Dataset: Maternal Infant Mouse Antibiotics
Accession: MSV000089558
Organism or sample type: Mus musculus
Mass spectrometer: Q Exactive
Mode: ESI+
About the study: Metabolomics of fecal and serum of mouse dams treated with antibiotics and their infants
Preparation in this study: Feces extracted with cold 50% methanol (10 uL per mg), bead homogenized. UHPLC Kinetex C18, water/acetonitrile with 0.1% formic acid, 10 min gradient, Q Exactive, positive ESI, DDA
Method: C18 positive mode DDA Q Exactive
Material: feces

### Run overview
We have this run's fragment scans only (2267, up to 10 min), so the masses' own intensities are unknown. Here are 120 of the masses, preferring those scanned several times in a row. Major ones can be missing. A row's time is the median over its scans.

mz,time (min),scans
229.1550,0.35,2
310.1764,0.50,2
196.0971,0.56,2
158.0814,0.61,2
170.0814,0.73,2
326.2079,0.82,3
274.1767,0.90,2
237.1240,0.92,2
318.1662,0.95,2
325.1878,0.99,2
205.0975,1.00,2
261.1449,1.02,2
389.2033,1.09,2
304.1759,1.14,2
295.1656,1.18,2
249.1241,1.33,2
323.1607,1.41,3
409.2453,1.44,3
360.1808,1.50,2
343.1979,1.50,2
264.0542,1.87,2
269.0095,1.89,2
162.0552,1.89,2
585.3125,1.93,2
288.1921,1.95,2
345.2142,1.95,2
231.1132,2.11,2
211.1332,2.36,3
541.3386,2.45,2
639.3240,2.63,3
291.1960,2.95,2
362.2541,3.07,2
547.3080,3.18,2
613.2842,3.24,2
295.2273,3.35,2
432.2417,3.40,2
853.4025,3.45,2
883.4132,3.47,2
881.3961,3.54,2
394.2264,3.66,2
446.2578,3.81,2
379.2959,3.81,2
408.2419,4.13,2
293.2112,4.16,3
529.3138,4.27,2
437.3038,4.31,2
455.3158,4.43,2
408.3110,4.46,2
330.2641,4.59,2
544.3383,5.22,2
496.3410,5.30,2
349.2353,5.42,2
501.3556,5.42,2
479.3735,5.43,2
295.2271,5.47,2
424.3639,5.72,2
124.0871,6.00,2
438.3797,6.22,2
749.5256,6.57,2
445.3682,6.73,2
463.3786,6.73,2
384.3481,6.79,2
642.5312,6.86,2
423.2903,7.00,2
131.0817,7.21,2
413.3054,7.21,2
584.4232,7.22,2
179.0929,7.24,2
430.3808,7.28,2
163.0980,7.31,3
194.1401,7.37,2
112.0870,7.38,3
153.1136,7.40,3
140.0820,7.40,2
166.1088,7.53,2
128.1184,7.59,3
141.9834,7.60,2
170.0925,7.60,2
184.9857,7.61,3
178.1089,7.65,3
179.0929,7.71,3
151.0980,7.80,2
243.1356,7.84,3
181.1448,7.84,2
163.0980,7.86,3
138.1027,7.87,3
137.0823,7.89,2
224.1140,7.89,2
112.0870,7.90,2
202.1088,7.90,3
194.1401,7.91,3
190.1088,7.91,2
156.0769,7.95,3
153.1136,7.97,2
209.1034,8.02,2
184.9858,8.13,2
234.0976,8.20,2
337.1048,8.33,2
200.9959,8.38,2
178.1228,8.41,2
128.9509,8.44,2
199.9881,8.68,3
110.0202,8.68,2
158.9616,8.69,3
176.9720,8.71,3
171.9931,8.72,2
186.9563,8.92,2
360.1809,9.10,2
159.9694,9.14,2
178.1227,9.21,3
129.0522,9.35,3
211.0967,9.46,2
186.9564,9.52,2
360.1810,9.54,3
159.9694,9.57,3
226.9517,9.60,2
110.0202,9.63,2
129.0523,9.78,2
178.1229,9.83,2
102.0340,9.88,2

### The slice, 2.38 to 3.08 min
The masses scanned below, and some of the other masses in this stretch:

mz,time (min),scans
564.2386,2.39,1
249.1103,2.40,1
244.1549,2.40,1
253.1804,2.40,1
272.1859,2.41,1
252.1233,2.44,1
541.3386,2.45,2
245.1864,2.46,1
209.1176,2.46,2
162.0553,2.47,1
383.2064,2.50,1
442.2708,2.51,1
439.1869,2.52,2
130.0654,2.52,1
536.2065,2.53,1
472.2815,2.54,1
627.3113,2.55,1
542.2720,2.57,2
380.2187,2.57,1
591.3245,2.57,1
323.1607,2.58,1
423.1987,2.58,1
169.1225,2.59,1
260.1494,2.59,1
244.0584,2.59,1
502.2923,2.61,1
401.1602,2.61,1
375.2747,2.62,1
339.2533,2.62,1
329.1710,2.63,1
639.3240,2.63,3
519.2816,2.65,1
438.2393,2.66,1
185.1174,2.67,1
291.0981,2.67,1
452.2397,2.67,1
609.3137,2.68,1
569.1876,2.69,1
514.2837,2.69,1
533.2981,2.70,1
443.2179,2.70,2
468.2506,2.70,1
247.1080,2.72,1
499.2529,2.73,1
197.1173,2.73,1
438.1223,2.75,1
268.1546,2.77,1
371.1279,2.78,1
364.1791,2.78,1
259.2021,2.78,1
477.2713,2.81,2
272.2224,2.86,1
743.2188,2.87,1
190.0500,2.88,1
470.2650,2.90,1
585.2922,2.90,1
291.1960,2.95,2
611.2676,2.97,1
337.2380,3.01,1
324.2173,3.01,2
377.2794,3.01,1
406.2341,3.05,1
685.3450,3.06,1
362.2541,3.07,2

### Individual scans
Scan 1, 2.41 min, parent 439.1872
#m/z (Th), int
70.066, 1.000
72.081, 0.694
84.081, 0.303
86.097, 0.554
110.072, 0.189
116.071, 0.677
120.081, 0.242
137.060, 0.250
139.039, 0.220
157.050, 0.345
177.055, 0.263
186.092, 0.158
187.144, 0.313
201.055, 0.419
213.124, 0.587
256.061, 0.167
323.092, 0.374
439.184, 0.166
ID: Likely formula C24H26N2O6 ([M+H]+, ion C24H27N2O6+). A better scan would help confirm this. Confidence 0.80.
Assigned peaks: 439.184 C24H27N2O6+ (precursor) | 323.092 C19H15O5+ | 256.061 C14H10NO4+ | 213.124 C10H17N2O3+ | 201.055 C12H9O3+ | 187.144 C9H19N2O2+ | 186.092 C12H12NO+ | 177.055 C10H9O3+ | 157.050 C7H9O4+ | 139.039 C7H7O3+ | 137.060 C8H9O2+ | 120.081 C8H10N+ | 116.071 C5H10NO2+ | 86.097 C5H12N+ | 84.081 C5H10N+ | 72.081 C4H10N+ | 70.066 C4H8N+

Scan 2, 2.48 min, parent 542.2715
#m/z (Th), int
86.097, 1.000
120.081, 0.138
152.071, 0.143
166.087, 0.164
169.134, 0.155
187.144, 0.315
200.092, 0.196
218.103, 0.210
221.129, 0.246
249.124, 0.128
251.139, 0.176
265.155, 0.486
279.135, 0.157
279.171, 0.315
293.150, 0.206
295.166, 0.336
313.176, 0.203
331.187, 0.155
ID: Likely formula C25H39N3O10 ([M+H]+, ion C25H40N3O10+). Confidence 0.93. Likely class: Carboxylic acids and derivatives.
Assigned peaks: 331.187 C15H27N2O6+ | 313.176 C15H25N2O5+ | 295.166 C15H23N2O4+ | 293.150 C15H21N2O4+ | 279.171 C15H23N2O3+ | 279.135 C14H19N2O4+ | 265.155 C14H21N2O3+ | 251.139 C13H19N2O3+ | 249.124 C13H17N2O3+ | 221.129 C12H17N2O2+ | 218.103 C9H16NO5+ | 200.092 C9H14NO4+ | 187.144 C9H19N2O2+ | 169.134 C9H17N2O+ | 166.087 C9H12NO2+ | 152.071 C8H10NO2+ | 120.081 C8H10N+ | 86.097 C5H12N+
Candidates for C25H39N3O10 [M+H]+, with the chance of each: CC(C)CC(NC(=O)C(NCC(=O)C(O)C(O)C(O)CO)C(C)O)C(=O)NC(Cc1ccccc1)C(=O)O (in silico), p=0.16 | CCC(C)C(NC(=O)C(NCC(=O)C(O)C(O)C(O)CO)C(C)O)C(=O)NC(Cc1ccccc1)C(=O)O (in silico), p=0.03 | other, p=0.81

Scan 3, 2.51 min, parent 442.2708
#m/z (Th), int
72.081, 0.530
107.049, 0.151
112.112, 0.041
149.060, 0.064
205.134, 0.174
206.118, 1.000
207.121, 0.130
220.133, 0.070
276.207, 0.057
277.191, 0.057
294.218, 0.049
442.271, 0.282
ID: Likely formula C25H35N3O4 ([M+H]+, ion C25H36N3O4+). Confidence 0.97. Likely class: Phenols.
Assigned peaks: 442.271 C25H36N3O4+ (precursor) | 294.218 C16H28N3O2+ | 277.191 C16H25N2O2+ | 276.207 C16H26N3O+ | 220.133 C13H18NO2+ | 206.118 C12H16NO2+ | 205.134 C12H17N2O+ | 149.060 C9H9O2+ | 112.112 C7H14N+ | 107.049 C7H7O+ | 72.081 C4H10N+
Candidates for C25H35N3O4 [M+H]+, with the chance of each: NCCCCN(CCCNC(=O)CCc1ccc(O)cc1)C(=O)CCc1ccc(O)cc1 (in silico), p=0.17 | O=C(CCc1ccc(O)cc1)NCCCCNCCCNC(=O)CCc1ccc(O)cc1 (in silico), p=0.03 | other, p=0.80

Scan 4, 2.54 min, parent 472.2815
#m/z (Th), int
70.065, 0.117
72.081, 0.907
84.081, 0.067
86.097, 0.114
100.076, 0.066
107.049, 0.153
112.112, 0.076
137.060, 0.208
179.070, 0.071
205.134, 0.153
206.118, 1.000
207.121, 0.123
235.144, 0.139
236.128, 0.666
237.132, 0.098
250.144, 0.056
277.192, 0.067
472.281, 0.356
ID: Likely formula C26H37N3O5 ([M+H]+, ion C26H38N3O5+). Confidence 0.94. Likely class: Phenols.
Assigned peaks: 472.281 C26H38N3O5+ (precursor) | 277.192 C16H25N2O2+ | 250.144 C14H20NO3+ | 236.128 C13H18NO3+ | 235.144 C13H19N2O2+ | 206.118 C12H16NO2+ | 205.134 C12H17N2O+ | 179.070 C10H11O3+ | 137.060 C8H9O2+ | 112.112 C7H14N+ | 107.049 C7H7O+ | 100.076 C5H10NO+ | 86.097 C5H12N+ | 84.081 C5H10N+ | 72.081 C4H10N+ | 70.065 C4H8N+
Candidates for C26H37N3O5 [M+H]+, with the chance of each: COc1cc(CCC(=O)NCCCN(CCCCN)C(=O)CCc2ccc(O)cc2)ccc1O (in silico), p=0.12 | COc1cc(CCC(=O)N(CCCCN)CCCNC(=O)CCc2ccc(O)cc2)ccc1O (in silico), p=0.05 | other, p=0.83

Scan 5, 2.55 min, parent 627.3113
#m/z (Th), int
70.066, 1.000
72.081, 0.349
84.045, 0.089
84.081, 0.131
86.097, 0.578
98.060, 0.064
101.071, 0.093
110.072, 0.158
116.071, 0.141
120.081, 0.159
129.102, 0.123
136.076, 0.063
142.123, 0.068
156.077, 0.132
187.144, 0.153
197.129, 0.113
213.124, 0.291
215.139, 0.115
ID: Fragments with one fitting formula: 156.077 C6H10N3O2+, 142.123 C8H16NO+, 136.076 C8H10NO+, 129.102 C6H13N2O+, 120.081 C8H10N+, 116.071 C5H10NO2+, 110.072 C5H8N3+, 101.071 C4H9N2O+, 98.060 C5H8NO+, 86.097 C5H12N+, 84.081 C5H10N+, 84.045 C4H6NO+, 72.081 C4H10N+, 70.066 C4H8N+. Possible markers: 120.081 (phenylalanine immonium), 110.072 (histidine immonium), 86.097 (leucine or isoleucine immonium). No confident formula. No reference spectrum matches.

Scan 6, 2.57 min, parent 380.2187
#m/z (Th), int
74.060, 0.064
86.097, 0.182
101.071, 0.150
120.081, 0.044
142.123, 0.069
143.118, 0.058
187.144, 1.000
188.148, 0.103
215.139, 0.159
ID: Likely formula C19H29N3O5 ([M+H]+, ion C19H30N3O5+). Confidence 1.00. Likely class: Polypeptides.
Assigned peaks: 215.139 C10H19N2O3+ | 187.144 C9H19N2O2+ | 143.118 C7H15N2O+ | 142.123 C8H16NO+ | 120.081 C8H10N+ | 101.071 C4H9N2O+ | 86.097 C5H12N+ | 74.060 C3H8NO+
Candidates for C19H29N3O5 [M+H]+, with the chance of each: Thr-Ile-Phe, CCC(C)C(NC(=O)C(N)C(C)O)C(=O)NC(Cc1ccccc1)C(=O)O, p=0.44 | Thr-Leu-Phe, CC(C)CC(NC(=O)C(N)C(C)O)C(=O)NC(Cc1ccccc1)C(=O)O, p=0.07 | other, p=0.49

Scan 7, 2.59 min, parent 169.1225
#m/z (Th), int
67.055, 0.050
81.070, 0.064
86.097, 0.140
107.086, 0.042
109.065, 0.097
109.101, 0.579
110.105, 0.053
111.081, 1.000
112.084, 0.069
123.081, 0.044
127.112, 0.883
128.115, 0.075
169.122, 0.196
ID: Formula only (level 4): ion C10H17O2+; adduct uncertain.
Assigned peaks: 169.122 C10H17O2+ (precursor) | 127.112 C8H15O+ loss of C2H2O | 123.081 C8H11O+ loss of C2H6O | 111.081 C7H11O+ loss of C3H6O | 109.101 C8H13+ loss of C2H4O2 | 109.065 C7H9O+ loss of C3H8O | 107.086 C8H11+ loss of C2H6O2 | 81.070 C6H9+ loss of C4H8O2 | 67.055 C5H7+

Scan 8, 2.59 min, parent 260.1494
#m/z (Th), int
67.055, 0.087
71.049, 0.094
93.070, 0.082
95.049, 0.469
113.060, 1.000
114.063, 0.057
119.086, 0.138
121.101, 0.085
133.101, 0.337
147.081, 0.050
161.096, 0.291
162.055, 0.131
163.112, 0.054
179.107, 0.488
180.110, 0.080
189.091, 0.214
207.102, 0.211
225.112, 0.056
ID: Likely formula C12H18O5 ([M+NH4]+, ion C12H22NO5+). Confidence 0.99.
Assigned peaks: 225.112 C12H17O4+ loss of H2O + NH3 | 207.102 C12H15O3+ loss of 2 H2O + NH3 | 189.091 C12H13O2+ | 179.107 C11H15O2+ | 163.112 C11H15O+ | 162.055 C9H8NO2+ | 161.096 C11H13O+ | 147.081 C10H11O+ | 119.086 C9H11+ | 113.060 C6H9O2+ | 95.049 C6H7O+ | 93.070 C7H9+ | 71.049 C4H7O+ | 67.055 C5H7+

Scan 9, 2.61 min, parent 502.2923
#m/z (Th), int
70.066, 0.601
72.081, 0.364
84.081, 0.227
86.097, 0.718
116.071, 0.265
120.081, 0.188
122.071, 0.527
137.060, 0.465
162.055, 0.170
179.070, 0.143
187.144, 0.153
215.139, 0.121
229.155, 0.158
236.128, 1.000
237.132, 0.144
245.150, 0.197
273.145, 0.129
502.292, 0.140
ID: Likely formula C27H39N3O6 ([M+H]+, ion C27H40N3O6+). Confidence 0.94. Likely class: Phenols.
Assigned peaks: 502.292 C27H40N3O6+ (precursor) | 273.145 C12H21N2O5+ | 245.150 C11H21N2O4+ | 236.128 C13H18NO3+ | 229.155 C11H21N2O3+ | 215.139 C10H19N2O3+ | 187.144 C9H19N2O2+ | 179.070 C10H11O3+ | 162.055 C9H8NO2+ | 137.060 C8H9O2+ | 122.071 C6H8N3+ | 120.081 C8H10N+ | 116.071 C5H10NO2+ | 86.097 C5H12N+ | 84.081 C5H10N+ | 72.081 C4H10N+ | 70.066 C4H8N+
Candidates for C27H39N3O6 [M+H]+, with the chance of each: COc1cc(CCC(=O)NCCCCNCCCNC(=O)CCc2ccc(O)c(OC)c2)ccc1O (in silico), p=0.06 | COc1cc(CCC(=O)NCCCN(CCCCN)C(=O)CCc2ccc(O)c(OC)c2)ccc1O (in silico), p=0.05 | other, p=0.89

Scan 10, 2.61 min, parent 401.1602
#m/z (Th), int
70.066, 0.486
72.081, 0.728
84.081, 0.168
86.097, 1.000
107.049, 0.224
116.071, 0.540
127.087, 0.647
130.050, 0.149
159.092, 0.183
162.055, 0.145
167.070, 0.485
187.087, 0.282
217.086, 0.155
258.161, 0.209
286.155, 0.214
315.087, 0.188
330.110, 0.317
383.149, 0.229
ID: Losses from the precursor: H2O to 383.149. Fragments with one fitting formula: 159.092 C10H11N2+, 130.050 C5H8NO3+, 127.087 C6H11N2O+, 116.071 C5H10NO2+, 107.049 C7H7O+, 86.097 C5H12N+, 84.081 C5H10N+, 72.081 C4H10N+, 70.066 C4H8N+. Possible markers: 159.092 (tryptophan immonium), 86.097 (leucine or isoleucine immonium), 84.081 (lysine or pipecolate immonium). No confident formula. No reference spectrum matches.

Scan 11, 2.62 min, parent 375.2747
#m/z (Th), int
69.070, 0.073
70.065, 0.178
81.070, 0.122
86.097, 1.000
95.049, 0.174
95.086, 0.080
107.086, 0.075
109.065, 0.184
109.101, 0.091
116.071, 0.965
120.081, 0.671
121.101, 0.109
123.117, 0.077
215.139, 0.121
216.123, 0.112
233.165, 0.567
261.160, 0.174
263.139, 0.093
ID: Fragments with one fitting formula: 123.117 C9H15+, 120.081 C8H10N+, 116.071 C5H10NO2+, 109.101 C8H13+, 109.065 C7H9O+, 107.086 C8H11+, 95.086 C7H11+, 95.049 C6H7O+, 86.097 C5H12N+, 81.070 C6H9+, 70.065 C4H8N+, 69.070 C5H9+. Possible markers: 120.081 (phenylalanine immonium), 86.097 (leucine or isoleucine immonium), 70.065 (proline immonium). No confident formula. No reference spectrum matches.

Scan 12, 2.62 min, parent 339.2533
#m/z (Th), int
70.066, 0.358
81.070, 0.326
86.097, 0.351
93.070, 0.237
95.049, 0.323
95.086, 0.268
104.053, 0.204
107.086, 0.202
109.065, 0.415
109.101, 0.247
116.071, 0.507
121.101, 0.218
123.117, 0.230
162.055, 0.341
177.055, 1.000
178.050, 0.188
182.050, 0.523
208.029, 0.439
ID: Fragments with one fitting formula: 123.117 C9H15+, 116.071 C5H10NO2+, 109.101 C8H13+, 109.065 C7H9O+, 107.086 C8H11+, 95.086 C7H11+, 95.049 C6H7O+, 93.070 C7H9+, 86.097 C5H12N+, 81.070 C6H9+, 70.066 C4H8N+. Possible markers: 86.097 (leucine or isoleucine immonium), 70.066 (proline immonium). No confident formula. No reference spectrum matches.

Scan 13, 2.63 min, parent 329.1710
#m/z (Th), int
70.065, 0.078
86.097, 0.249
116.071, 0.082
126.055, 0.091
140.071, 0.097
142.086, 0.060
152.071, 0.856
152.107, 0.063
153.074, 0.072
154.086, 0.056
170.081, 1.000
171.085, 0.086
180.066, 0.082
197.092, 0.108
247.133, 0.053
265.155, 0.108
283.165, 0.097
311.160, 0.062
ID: Likely formula C15H24N2O6 ([M+H]+, ion C15H25N2O6+). Confidence 0.88. Likely class: Carboxylic acids and derivatives.
Assigned peaks: 311.160 C15H23N2O5+ loss of H2O | 283.165 C14H23N2O4+ loss of CH2O2 | 265.155 C14H21N2O3+ loss of CH2O2 + H2O | 197.092 C9H13N2O3+ | 180.066 C9H10NO3+ | 170.081 C8H12NO3+ | 154.086 C8H12NO2+ | 152.107 C9H14NO+ | 152.071 C8H10NO2+ | 142.086 C7H12NO2+ | 140.071 C7H10NO2+ | 126.055 C6H8NO2+ | 116.071 C5H10NO2+ | 86.097 C5H12N+ | 70.065 C4H8N+

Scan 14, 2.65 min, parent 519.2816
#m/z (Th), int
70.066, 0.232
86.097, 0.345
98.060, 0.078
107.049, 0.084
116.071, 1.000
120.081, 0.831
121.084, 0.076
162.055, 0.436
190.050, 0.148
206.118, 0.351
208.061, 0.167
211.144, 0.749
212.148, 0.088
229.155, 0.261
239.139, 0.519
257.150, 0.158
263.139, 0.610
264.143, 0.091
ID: Likely formula C26H38N4O7 ([M+H]+, ion C26H39N4O7+). Confidence 0.93. Likely class: Carboxylic acids and derivatives.
Assigned peaks: 263.139 C14H19N2O3+ | 257.150 C12H21N2O4+ | 239.139 C12H19N2O3+ | 229.155 C11H21N2O3+ | 211.144 C11H19N2O2+ | 208.061 C10H10NO4+ | 206.118 C12H16NO2+ | 190.050 C10H8NO3+ | 162.055 C9H8NO2+ | 120.081 C8H10N+ | 116.071 C5H10NO2+ | 107.049 C7H7O+ | 98.060 C5H8NO+ | 86.097 C5H12N+ | 70.066 C4H8N+

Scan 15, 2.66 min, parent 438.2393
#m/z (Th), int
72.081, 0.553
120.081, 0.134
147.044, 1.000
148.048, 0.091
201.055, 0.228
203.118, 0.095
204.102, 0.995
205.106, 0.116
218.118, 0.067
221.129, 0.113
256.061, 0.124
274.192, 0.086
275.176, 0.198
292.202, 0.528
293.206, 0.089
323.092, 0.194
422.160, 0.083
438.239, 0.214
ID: Formula C25H31N3O4, ion [M+H]+. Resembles Dicoumaroyl Spermidine (O=C(C=Cc1ccc(O)cc1)NCCCCNCCCNC(=O)C=Cc1ccc(O)cc1) but not peak for peak; possibly an isomer. (Benzenoids > Benzene and substituted derivatives).
Assigned peaks: 438.239 C25H32N3O4+ (precursor) | 292.202 C16H26N3O2+ | 275.176 C16H23N2O2+ | 274.192 C16H24N3O+ | 221.129 C12H17N2O2+ | 204.102 C12H14NO2+ | 203.118 C12H15N2O+ | 147.044 C9H7O2+ | 72.081 C4H10N+

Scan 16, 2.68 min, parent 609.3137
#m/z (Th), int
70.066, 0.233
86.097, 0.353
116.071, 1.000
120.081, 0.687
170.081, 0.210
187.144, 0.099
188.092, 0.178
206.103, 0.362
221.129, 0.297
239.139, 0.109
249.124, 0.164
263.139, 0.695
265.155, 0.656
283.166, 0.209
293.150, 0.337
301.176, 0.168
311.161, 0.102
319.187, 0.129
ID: Likely formula C29H44N4O10 ([M+H]+, ion C29H45N4O10+). Confidence 0.91. Likely class: Carboxylic acids and derivatives.
Assigned peaks: 319.187 C14H27N2O6+ | 311.161 C15H23N2O5+ | 301.176 C14H25N2O5+ | 293.150 C15H21N2O4+ | 283.166 C14H23N2O4+ | 265.155 C14H21N2O3+ | 263.139 C14H19N2O3+ | 249.124 C13H17N2O3+ | 239.139 C12H19N2O3+ | 221.129 C12H17N2O2+ | 206.103 C8H16NO5+ | 188.092 C8H14NO4+ | 187.144 C9H19N2O2+ | 170.081 C8H12NO3+ | 120.081 C8H10N+ | 116.071 C5H10NO2+ | 86.097 C5H12N+ | 70.066 C4H8N+

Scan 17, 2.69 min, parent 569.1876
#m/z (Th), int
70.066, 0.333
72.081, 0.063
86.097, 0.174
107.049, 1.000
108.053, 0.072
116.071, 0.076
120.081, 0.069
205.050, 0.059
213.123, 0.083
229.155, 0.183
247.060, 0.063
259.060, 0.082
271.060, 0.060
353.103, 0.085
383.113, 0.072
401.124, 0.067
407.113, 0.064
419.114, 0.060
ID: Fragments with one fitting formula: 120.081 C8H10N+, 116.071 C5H10NO2+, 107.049 C7H7O+, 86.097 C5H12N+, 72.081 C4H10N+, 70.066 C4H8N+. Possible markers: 86.097 (leucine or isoleucine immonium), 70.066 (proline immonium). No confident formula. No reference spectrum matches.

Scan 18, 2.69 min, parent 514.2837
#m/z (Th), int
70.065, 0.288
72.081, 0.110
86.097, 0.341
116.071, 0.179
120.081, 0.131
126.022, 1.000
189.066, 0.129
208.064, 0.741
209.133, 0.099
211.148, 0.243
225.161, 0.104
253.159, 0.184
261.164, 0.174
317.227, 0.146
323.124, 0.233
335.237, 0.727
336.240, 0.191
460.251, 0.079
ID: Composition C26H44NO7S+; not identified further. Confidence 1.00. Likely class: Steroids and steroid derivatives.
Assigned peaks: 460.251 C26H38NO4S+ loss of 3 H2O | 335.237 C24H31O+ | 317.227 C24H29+ | 261.164 C20H21+ | 253.159 C18H21O+ | 211.148 C16H19+ | 209.133 C16H17+ | 208.064 C7H14NO4S+ | 126.022 C2H8NO3S+ | 120.081 C8H10N+ | 116.071 C5H10NO2+ | 86.097 C5H12N+ | 72.081 C4H10N+ | 70.065 C4H8N+

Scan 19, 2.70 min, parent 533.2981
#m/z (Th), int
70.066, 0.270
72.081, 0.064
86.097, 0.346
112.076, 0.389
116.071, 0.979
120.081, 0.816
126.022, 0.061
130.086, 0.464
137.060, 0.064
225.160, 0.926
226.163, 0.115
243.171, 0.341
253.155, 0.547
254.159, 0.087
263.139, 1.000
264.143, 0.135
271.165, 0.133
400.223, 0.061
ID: Likely formula C27H40N4O7 ([M+H]+, ion C27H41N4O7+). Confidence 0.94.
Assigned peaks: 400.223 C22H30N3O4+ | 271.165 C13H23N2O4+ | 263.139 C14H19N2O3+ | 253.155 C13H21N2O3+ | 243.171 C12H23N2O3+ | 225.160 C12H21N2O2+ | 137.060 C8H9O2+ | 130.086 C6H12NO2+ | 120.081 C8H10N+ | 116.071 C5H10NO2+ | 112.076 C6H10NO+ | 86.097 C5H12N+ | 72.081 C4H10N+ | 70.066 C4H8N+

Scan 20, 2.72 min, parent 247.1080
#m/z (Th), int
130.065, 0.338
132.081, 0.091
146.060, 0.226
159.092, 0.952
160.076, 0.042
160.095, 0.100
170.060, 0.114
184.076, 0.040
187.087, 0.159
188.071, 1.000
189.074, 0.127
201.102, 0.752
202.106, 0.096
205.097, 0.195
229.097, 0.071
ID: Neutral formula C13H14N2O3 ([M+H]+); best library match N-Acetyltryptophan, SMILES CC(O)=NC(Cc1c[nH]c2ccccc12)C(=O)O. Class: Organic acids and derivatives / Carboxylic acids and derivatives.
Assigned peaks: 229.097 C13H13N2O2+ loss of H2O | 205.097 C11H13N2O2+ loss of C2H2O | 201.102 C12H13N2O+ loss of CH2O2 | 188.071 C11H10NO2+ (*C(Cc1c[nH]c2ccccc12)C(=O)O) | 187.087 C11H11N2O+ loss of C2H4O2 | 184.076 C12H10NO+ loss of CH5NO2 | 170.060 C11H8NO+ loss of C2H7NO2 | 160.076 C10H10NO+ loss of C3H5NO2 | 159.092 C10H11N2+ tryptophan immonium | 146.060 C9H8NO+ | 132.081 C9H10N+ (*Cc1c[nH]c2ccccc12) | 130.065 C9H8N+ indolylmethyl (quinolinium)

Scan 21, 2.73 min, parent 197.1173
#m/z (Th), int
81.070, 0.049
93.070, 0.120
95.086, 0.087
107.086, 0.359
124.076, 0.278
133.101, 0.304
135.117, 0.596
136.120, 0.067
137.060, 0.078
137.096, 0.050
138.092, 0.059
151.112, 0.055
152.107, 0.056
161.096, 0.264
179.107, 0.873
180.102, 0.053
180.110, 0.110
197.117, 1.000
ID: Level 2: Loliolide | C11H16O3 | [M+H]+ | CC1(C)CC(O)CC2(C)OC(=O)C=C12.
Assigned peaks: 197.117 C11H17O3+ (precursor) | 179.107 C11H15O2+ loss of H2O | 161.096 C11H13O+ loss of 2 H2O | 151.112 C10H15O+ loss of CH2O2 | 137.096 C9H13O+ loss of C2H4O2 | 137.060 C8H9O2+ loss of C3H8O | 135.117 C10H15+ loss of CH2O3 | 107.086 C8H11+ loss of C3H6O3 | 95.086 C7H11+ | 93.070 C7H9+ | 81.070 C6H9+

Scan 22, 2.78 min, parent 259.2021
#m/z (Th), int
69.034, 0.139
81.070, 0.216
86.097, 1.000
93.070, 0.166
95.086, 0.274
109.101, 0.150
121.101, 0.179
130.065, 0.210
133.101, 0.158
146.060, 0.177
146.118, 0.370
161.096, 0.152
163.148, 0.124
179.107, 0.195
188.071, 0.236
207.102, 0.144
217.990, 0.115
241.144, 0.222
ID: Fragments with one fitting formula: 163.148 C12H19+, 146.118 C7H16NO2+, 109.101 C8H13+, 95.086 C7H11+, 93.070 C7H9+, 86.097 C5H12N+, 81.070 C6H9+, 69.034 C4H5O+. Possible markers: 86.097 (leucine or isoleucine immonium). Ranked ion formulas (unconfirmed): C13H27N2O3+, score 0.13. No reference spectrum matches.

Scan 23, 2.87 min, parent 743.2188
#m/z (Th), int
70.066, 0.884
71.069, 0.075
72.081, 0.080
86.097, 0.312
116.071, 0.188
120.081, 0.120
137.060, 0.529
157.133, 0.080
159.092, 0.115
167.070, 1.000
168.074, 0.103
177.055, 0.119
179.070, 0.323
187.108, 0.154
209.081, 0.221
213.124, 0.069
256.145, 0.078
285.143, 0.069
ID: Fragments with one fitting formula: 167.070 C9H11O3+, 159.092 C10H11N2+, 157.133 C8H17N2O+, 137.060 C8H9O2+, 120.081 C8H10N+, 116.071 C5H10NO2+, 86.097 C5H12N+, 72.081 C4H10N+, 70.066 C4H8N+. Possible markers: 86.097 (leucine or isoleucine immonium), 70.066 (proline immonium). No confident formula. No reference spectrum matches.

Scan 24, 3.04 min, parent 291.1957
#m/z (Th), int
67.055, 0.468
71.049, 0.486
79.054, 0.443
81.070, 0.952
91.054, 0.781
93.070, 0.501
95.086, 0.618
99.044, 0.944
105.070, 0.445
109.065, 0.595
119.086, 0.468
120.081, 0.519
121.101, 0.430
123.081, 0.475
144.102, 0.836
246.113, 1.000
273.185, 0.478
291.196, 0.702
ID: Losses from the precursor: H2O to 273.185. Fragments with one fitting formula: 123.081 C8H11O+, 119.086 C9H11+, 109.065 C7H9O+, 105.070 C8H9+, 99.044 C5H7O2+, 95.086 C7H11+, 93.070 C7H9+, 91.054 C7H7+, 81.070 C6H9+, 79.054 C6H7+, 71.049 C4H7O+, 67.055 C5H7+. Possible markers: 91.054 (benzyl or tropylium). No confident formula. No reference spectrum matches.

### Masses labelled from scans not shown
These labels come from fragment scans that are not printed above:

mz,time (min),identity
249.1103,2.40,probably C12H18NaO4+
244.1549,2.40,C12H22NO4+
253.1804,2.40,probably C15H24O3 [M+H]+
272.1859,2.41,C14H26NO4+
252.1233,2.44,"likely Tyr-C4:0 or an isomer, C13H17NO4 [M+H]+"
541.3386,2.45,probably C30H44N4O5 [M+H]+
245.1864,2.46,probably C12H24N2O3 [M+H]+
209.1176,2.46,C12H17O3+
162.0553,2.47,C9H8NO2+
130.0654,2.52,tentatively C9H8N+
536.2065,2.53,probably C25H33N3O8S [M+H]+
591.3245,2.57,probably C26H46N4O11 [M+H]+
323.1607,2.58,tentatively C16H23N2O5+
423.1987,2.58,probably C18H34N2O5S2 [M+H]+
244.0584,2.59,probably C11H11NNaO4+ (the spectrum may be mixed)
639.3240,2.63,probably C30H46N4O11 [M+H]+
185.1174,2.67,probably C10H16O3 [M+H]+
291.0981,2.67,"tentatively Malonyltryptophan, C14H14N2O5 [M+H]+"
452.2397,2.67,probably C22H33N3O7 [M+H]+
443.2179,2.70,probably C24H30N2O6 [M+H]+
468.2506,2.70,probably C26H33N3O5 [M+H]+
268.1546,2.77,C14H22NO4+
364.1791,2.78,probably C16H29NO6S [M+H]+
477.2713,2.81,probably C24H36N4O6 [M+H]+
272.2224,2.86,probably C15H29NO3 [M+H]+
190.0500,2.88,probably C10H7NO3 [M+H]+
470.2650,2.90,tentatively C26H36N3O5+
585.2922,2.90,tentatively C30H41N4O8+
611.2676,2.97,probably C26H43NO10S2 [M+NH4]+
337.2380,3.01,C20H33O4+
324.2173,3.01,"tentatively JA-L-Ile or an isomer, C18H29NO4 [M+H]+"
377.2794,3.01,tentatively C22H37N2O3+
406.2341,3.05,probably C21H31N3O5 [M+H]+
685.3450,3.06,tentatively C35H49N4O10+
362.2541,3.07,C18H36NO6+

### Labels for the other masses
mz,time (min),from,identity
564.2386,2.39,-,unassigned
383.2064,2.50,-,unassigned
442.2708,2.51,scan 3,probably C25H35N3O4 [M+H]+
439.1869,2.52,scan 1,probably C24H26N2O6 [M+H]+
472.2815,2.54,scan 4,probably C26H37N3O5 [M+H]+
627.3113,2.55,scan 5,unassigned
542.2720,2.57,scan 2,probably C25H39N3O10 [M+H]+
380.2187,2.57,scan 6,probably C19H29N3O5 [M+H]+
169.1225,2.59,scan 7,C10H17O2+
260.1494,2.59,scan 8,probably C12H18O5 [M+NH4]+
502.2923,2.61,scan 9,probably C27H39N3O6 [M+H]+
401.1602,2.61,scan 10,unassigned
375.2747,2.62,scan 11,unassigned
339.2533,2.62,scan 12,unassigned
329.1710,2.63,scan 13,probably C15H24N2O6 [M+H]+
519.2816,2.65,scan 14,probably C26H38N4O7 [M+H]+
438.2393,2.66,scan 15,"tentatively Dicoumaroyl Spermidine or an isomer, C25H31N3O4 [M+H]+"
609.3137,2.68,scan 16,probably C29H44N4O10 [M+H]+
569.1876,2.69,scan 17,unassigned
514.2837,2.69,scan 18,C26H44NO7S+
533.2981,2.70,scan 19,probably C27H40N4O7 [M+H]+
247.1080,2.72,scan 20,"putatively N-Acetyltryptophan, C13H14N2O3 [M+H]+"
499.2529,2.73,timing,probably [M+Na]+ of the molecule that gives 477.2713 (C24H36N4O6)
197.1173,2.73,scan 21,"putatively Loliolide, C11H16O3 [M+H]+"
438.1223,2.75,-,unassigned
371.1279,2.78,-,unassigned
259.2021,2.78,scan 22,unassigned
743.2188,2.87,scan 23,unassigned
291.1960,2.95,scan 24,unassigned

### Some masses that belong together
- At 2.81 min, 2 masses probably come from one molecule, C24H36N4O6: 477.2713 [M+H]+ and 499.2529 [M+Na]+.